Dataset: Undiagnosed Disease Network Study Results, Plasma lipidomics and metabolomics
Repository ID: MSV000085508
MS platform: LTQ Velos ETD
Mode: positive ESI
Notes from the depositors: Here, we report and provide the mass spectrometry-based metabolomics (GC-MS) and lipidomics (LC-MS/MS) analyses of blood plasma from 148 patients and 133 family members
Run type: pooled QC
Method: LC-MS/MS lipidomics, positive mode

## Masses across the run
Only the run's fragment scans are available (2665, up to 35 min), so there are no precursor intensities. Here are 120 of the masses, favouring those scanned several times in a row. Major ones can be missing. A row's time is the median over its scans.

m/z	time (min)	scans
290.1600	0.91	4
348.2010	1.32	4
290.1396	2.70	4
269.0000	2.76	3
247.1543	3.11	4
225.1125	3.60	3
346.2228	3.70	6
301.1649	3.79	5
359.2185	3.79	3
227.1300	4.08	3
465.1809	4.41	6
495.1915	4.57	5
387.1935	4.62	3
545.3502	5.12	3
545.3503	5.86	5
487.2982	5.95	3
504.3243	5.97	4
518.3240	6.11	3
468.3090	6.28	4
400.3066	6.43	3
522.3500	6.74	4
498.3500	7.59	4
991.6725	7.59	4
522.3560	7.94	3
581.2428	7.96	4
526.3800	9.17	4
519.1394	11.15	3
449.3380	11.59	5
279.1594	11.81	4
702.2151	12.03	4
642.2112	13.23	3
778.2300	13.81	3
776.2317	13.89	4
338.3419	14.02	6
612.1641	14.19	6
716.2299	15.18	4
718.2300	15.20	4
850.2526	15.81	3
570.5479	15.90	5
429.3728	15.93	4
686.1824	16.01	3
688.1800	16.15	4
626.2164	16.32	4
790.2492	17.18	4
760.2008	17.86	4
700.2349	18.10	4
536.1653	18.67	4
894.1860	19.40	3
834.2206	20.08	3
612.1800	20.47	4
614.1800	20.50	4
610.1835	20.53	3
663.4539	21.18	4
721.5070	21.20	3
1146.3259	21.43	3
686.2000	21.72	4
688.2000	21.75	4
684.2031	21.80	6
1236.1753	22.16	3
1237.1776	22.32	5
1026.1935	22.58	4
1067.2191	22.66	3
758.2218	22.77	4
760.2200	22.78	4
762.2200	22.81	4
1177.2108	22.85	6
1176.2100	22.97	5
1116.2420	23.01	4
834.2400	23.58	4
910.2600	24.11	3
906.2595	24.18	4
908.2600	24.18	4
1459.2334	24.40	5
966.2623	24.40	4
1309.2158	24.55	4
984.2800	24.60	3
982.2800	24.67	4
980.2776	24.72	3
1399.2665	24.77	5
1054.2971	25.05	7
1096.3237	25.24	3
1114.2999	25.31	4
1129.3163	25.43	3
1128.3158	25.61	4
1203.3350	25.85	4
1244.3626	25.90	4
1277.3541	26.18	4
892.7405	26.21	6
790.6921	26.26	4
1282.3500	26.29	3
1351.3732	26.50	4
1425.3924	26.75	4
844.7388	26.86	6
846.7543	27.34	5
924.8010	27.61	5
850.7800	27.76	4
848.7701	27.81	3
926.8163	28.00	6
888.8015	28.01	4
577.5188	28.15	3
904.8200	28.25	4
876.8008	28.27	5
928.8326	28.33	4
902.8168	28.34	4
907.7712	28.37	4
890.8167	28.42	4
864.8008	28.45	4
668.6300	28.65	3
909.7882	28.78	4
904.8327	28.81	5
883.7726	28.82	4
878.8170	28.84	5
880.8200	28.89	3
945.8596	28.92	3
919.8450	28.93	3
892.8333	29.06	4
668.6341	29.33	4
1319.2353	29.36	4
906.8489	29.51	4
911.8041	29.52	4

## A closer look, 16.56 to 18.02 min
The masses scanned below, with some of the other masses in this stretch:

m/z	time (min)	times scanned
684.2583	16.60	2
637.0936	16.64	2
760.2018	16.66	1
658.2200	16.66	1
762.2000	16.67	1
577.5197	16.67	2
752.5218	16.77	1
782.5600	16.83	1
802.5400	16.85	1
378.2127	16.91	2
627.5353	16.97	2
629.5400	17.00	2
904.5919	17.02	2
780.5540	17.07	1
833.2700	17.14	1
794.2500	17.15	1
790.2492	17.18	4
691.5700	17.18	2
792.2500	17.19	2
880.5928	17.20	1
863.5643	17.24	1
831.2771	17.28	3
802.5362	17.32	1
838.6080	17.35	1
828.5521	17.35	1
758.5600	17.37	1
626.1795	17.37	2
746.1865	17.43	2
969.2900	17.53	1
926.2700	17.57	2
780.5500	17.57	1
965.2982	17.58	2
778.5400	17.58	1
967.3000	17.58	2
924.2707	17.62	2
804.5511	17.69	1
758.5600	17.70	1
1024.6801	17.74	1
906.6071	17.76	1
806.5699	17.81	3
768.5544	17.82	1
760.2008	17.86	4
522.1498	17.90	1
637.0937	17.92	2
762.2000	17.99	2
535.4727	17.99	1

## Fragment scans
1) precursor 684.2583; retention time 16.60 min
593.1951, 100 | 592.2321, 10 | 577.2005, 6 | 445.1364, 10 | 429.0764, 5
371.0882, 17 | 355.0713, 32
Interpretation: Reads as siloxane background ion. A better scan would help confirm this. Estimated probability 0.93.

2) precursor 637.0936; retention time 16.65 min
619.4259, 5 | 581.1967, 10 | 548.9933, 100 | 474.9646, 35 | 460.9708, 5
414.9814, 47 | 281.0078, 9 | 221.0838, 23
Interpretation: Reads as siloxane background ion. A better scan would help confirm this. Estimated probability 0.93.

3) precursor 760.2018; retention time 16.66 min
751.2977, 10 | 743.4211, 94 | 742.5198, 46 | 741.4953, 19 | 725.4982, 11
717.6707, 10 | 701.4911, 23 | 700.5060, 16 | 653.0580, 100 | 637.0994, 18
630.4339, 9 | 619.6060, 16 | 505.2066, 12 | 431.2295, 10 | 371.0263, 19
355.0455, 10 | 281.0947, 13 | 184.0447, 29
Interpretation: Reads as siloxane background ion. A better scan would help confirm this. Estimated probability 0.93.

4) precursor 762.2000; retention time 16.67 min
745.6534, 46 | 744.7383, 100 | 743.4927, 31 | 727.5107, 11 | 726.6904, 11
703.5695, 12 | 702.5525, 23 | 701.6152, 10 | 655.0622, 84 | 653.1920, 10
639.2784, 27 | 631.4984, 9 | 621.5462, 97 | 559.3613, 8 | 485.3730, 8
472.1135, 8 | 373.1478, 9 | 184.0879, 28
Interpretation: Reads as siloxane background ion. A better scan would help confirm this. Estimated probability 0.93.

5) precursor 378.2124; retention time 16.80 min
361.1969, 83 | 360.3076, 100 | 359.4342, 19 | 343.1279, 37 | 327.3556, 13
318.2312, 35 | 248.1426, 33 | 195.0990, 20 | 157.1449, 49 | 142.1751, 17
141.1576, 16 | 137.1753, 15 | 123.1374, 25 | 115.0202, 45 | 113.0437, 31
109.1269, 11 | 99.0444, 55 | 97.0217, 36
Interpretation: By mass alone: 157.1449 C7H17N4+, 99.0444 C5H7O2+.

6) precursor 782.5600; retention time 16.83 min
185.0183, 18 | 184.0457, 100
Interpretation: Ion formula probably C44H79NO8P+. The selected precursor is its M+2 isotope peak.

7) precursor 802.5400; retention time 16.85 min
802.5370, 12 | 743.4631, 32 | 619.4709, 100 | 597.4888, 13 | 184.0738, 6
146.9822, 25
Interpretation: Likely the lipid PC 36:5 (C44H78NO8P, [M+Na]+). Estimated probability 0.85.
Peaks:
m/z 802.5370 C44H78NNaO8P+ (precursor)
m/z 743.4631 C41H69NaO8P+
m/z 146.9822 C2H5NaO4P+

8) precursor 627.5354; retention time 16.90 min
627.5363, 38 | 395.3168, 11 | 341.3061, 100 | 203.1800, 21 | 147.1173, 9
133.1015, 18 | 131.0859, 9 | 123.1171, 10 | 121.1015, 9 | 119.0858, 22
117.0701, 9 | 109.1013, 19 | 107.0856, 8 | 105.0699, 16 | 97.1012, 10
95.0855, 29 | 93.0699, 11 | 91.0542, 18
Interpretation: Ion formula probably C41H71O4+.
Peaks:
m/z 627.5363 C41H71O4+ (precursor)
m/z 395.3168 C24H43O4+
m/z 341.3061 C21H41O3+
m/z 203.1800 C15H23+
m/z 147.1173 C11H15+
m/z 133.1015 C10H13+
m/z 131.0859 C10H11+
m/z 123.1171 C9H15+
m/z 121.1015 C9H13+
m/z 119.0858 C9H11+
m/z 117.0701 C9H9+
m/z 109.1013 C8H13+
m/z 107.0856 C8H11+
m/z 105.0699 C8H9+
m/z 97.1012 C7H13+
m/z 95.0855 C7H11+
m/z 93.0699 C7H9+
m/z 91.0542 C7H7+

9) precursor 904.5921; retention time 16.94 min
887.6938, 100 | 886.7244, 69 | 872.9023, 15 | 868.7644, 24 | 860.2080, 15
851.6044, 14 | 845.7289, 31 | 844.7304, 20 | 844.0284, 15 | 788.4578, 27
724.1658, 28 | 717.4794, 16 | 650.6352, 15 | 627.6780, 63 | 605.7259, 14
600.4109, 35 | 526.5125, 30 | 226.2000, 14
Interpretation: Ion formula probably C47H87NO13P+. A better scan would help confirm this. Some main peaks are unassigned, so the spectrum may be mixed.

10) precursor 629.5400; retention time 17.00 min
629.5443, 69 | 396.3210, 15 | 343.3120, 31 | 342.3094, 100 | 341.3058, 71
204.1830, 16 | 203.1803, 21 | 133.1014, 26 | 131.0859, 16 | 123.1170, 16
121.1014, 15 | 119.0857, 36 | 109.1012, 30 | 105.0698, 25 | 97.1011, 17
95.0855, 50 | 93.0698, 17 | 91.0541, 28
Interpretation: Ion formula probably C41H71O4+. The selected precursor is its M+2 isotope peak. Estimated probability 0.62.

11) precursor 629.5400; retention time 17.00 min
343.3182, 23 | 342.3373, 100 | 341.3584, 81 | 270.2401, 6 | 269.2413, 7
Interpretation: Ion formula probably C41H71O4+. The selected precursor is its M+2 isotope peak.

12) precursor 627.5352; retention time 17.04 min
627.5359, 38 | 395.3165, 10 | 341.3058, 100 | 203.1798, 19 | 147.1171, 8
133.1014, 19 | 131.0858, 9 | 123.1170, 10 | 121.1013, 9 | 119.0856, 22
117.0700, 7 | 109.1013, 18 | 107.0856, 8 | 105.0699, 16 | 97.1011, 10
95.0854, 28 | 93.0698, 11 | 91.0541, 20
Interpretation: Ion formula probably C41H71O4+.
Peaks:
m/z 627.5359 C41H71O4+ (precursor)
m/z 395.3165 C24H43O4+
m/z 341.3058 C21H41O3+
m/z 203.1798 C15H23+
m/z 147.1171 C11H15+
m/z 133.1014 C10H13+
m/z 131.0858 C10H11+
m/z 123.1170 C9H15+
m/z 121.1013 C9H13+
m/z 119.0856 C9H11+
m/z 117.0700 C9H9+
m/z 109.1013 C8H13+
m/z 107.0856 C8H11+
m/z 105.0699 C8H9+
m/z 97.1011 C7H13+
m/z 95.0854 C7H11+
m/z 93.0698 C7H9+
m/z 91.0541 C7H7+

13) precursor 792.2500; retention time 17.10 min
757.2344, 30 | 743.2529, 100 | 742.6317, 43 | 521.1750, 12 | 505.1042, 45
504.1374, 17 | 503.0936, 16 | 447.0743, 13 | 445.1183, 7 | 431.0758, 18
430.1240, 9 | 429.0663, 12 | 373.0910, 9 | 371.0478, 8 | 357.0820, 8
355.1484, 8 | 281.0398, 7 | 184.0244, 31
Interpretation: Reads as siloxane background ion. A better scan would help confirm this. Estimated probability 0.93.

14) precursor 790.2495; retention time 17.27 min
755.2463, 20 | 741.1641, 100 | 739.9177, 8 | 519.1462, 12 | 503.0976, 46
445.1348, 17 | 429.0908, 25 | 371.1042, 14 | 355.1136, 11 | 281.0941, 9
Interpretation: Reads as siloxane background ion. A better scan would help confirm this. Estimated probability 0.93.

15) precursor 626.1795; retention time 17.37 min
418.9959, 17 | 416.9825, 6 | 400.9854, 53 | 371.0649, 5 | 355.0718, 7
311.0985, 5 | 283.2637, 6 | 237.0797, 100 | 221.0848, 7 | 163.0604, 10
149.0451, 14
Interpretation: Reads as siloxane background ion. A better scan would help confirm this. Estimated probability 0.93.

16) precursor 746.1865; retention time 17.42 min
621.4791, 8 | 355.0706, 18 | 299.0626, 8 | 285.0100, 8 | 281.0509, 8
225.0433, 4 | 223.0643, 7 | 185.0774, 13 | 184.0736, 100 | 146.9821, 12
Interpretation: Reads as siloxane background ion. A better scan would help confirm this. Estimated probability 0.93.

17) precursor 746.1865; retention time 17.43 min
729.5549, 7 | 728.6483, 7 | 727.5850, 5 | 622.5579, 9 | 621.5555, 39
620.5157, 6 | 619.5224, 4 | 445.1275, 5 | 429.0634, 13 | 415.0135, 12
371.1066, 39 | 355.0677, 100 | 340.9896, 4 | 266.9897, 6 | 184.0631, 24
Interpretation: Reads as siloxane background ion. A better scan would help confirm this. Estimated probability 0.93.

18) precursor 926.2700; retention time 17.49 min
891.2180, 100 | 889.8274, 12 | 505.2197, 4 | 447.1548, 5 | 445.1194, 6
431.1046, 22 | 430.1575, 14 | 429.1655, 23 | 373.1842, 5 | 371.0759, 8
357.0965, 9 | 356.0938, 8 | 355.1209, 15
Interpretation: Reads as siloxane background ion. A better scan would help confirm this. Estimated probability 0.93.

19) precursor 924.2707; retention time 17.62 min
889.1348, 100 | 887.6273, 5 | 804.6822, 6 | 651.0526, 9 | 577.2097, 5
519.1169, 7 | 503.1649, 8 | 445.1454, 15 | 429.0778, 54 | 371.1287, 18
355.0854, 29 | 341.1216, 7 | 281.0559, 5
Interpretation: Reads as siloxane background ion. A better scan would help confirm this. Estimated probability 0.93.

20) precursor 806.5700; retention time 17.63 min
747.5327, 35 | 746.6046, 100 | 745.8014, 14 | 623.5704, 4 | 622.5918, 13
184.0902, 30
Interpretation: Ion formula probably C46H81NO8P+. Some main peaks are unassigned, so the spectrum may be mixed.

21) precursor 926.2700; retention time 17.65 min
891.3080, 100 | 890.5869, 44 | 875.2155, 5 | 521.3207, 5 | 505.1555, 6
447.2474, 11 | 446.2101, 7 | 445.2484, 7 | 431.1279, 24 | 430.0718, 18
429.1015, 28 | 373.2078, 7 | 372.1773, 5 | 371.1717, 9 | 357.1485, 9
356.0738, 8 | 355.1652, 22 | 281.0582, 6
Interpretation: Reads as siloxane background ion. A better scan would help confirm this. Estimated probability 0.93.

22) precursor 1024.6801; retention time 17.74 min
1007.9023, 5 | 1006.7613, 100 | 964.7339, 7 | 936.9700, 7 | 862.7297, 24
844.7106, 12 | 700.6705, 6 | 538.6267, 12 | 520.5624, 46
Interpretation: Ion formula probably C52H98NO18+. A better scan would help confirm this. Some main peaks are unassigned, so the spectrum may be mixed.

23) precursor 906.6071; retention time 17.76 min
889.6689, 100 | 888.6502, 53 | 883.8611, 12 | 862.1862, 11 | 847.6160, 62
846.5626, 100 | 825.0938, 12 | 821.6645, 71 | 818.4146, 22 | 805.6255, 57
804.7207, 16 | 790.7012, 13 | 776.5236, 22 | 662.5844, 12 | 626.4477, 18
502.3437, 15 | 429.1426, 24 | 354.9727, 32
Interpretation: Ion formula probably C47H89NO13P+. Another ion of the same compound would help confirm this.

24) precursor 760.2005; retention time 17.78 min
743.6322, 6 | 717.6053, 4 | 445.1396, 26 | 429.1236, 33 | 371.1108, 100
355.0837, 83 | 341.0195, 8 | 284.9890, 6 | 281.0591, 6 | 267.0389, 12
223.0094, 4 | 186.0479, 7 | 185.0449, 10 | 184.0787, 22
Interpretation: Reads as siloxane background ion. A better scan would help confirm this. Estimated probability 0.93.

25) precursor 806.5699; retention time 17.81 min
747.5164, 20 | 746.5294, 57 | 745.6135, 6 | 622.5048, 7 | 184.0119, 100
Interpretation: Ion formula probably C46H81NO8P+. A better scan would help confirm this.

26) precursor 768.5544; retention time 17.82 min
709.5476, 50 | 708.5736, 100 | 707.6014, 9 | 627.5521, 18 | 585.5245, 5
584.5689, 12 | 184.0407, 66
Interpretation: Ion formula probably C43H79NO8P+. A better scan would help confirm this.

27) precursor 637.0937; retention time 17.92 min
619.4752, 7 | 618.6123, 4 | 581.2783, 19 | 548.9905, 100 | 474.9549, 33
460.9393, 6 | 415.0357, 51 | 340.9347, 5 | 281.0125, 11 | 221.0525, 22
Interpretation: Reads as siloxane background ion. A better scan would help confirm this. Estimated probability 0.93.

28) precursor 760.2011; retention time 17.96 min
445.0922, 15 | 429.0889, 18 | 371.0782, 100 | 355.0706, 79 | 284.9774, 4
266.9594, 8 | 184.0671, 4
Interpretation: Reads as siloxane background ion. Estimated probability 0.95.

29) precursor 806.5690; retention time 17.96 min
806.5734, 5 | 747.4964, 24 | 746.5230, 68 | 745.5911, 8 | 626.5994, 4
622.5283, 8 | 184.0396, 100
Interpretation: Likely the lipid PC 38:6 (C46H80NO8P, [M+H]+). Estimated probability 0.76.
Peaks:
m/z 806.5734 C46H81NO8P+ (precursor)
m/z 747.4964 C43H72O8P+
m/z 746.5230 C44H75O7P+•
m/z 184.0396 C11H6NO2+

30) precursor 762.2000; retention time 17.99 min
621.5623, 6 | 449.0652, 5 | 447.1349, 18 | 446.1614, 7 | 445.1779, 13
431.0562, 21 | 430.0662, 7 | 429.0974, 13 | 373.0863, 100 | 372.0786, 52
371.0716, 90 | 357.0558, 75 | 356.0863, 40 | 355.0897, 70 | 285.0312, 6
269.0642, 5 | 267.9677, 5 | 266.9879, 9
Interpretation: Reads as siloxane background ion. A better scan would help confirm this. Estimated probability 0.93.

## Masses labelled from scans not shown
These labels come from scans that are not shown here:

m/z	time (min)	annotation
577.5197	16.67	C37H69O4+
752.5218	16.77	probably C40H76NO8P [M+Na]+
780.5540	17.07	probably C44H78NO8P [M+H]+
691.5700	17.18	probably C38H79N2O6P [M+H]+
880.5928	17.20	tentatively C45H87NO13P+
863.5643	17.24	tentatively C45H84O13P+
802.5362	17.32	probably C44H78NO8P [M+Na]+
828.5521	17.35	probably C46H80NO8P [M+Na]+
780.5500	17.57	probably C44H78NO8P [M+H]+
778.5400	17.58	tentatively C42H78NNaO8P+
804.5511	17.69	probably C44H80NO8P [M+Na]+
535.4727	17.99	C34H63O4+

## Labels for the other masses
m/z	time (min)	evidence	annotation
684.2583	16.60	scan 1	probably a siloxane background ion
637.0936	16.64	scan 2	probably a siloxane background ion
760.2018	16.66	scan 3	probably a siloxane background ion
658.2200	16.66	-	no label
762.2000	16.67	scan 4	probably a siloxane background ion
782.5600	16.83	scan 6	perhaps an isotope peak of C44H79NO8P+
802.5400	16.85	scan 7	likely PC 36:5, C44H78NO8P [M+Na]+
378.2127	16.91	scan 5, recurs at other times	no label (perhaps background, or a peak's tail)
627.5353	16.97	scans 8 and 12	tentatively C41H71O4+
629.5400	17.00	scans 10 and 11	perhaps an isotope peak of C41H71O4+
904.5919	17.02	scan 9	tentatively C47H87NO13P+ (the spectrum may be mixed)
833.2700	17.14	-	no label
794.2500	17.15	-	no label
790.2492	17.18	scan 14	probably a siloxane background ion
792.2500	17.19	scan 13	probably a siloxane background ion
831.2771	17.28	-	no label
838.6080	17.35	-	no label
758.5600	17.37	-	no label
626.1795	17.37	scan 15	probably a siloxane background ion
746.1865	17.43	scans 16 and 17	probably a siloxane background ion
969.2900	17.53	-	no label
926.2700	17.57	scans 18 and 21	probably a siloxane background ion
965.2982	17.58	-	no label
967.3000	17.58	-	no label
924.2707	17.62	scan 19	probably a siloxane background ion
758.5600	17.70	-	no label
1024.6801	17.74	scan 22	tentatively C52H98NO18+ (the spectrum may be mixed)
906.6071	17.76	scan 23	tentatively C47H89NO13P+
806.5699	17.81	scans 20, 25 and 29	likely PC 38:6, C46H80NO8P [M+H]+
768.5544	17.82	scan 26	tentatively C43H79NO8P+
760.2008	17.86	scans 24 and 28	probably a siloxane background ion
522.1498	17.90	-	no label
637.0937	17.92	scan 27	probably a siloxane background ion
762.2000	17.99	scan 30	probably a siloxane background ion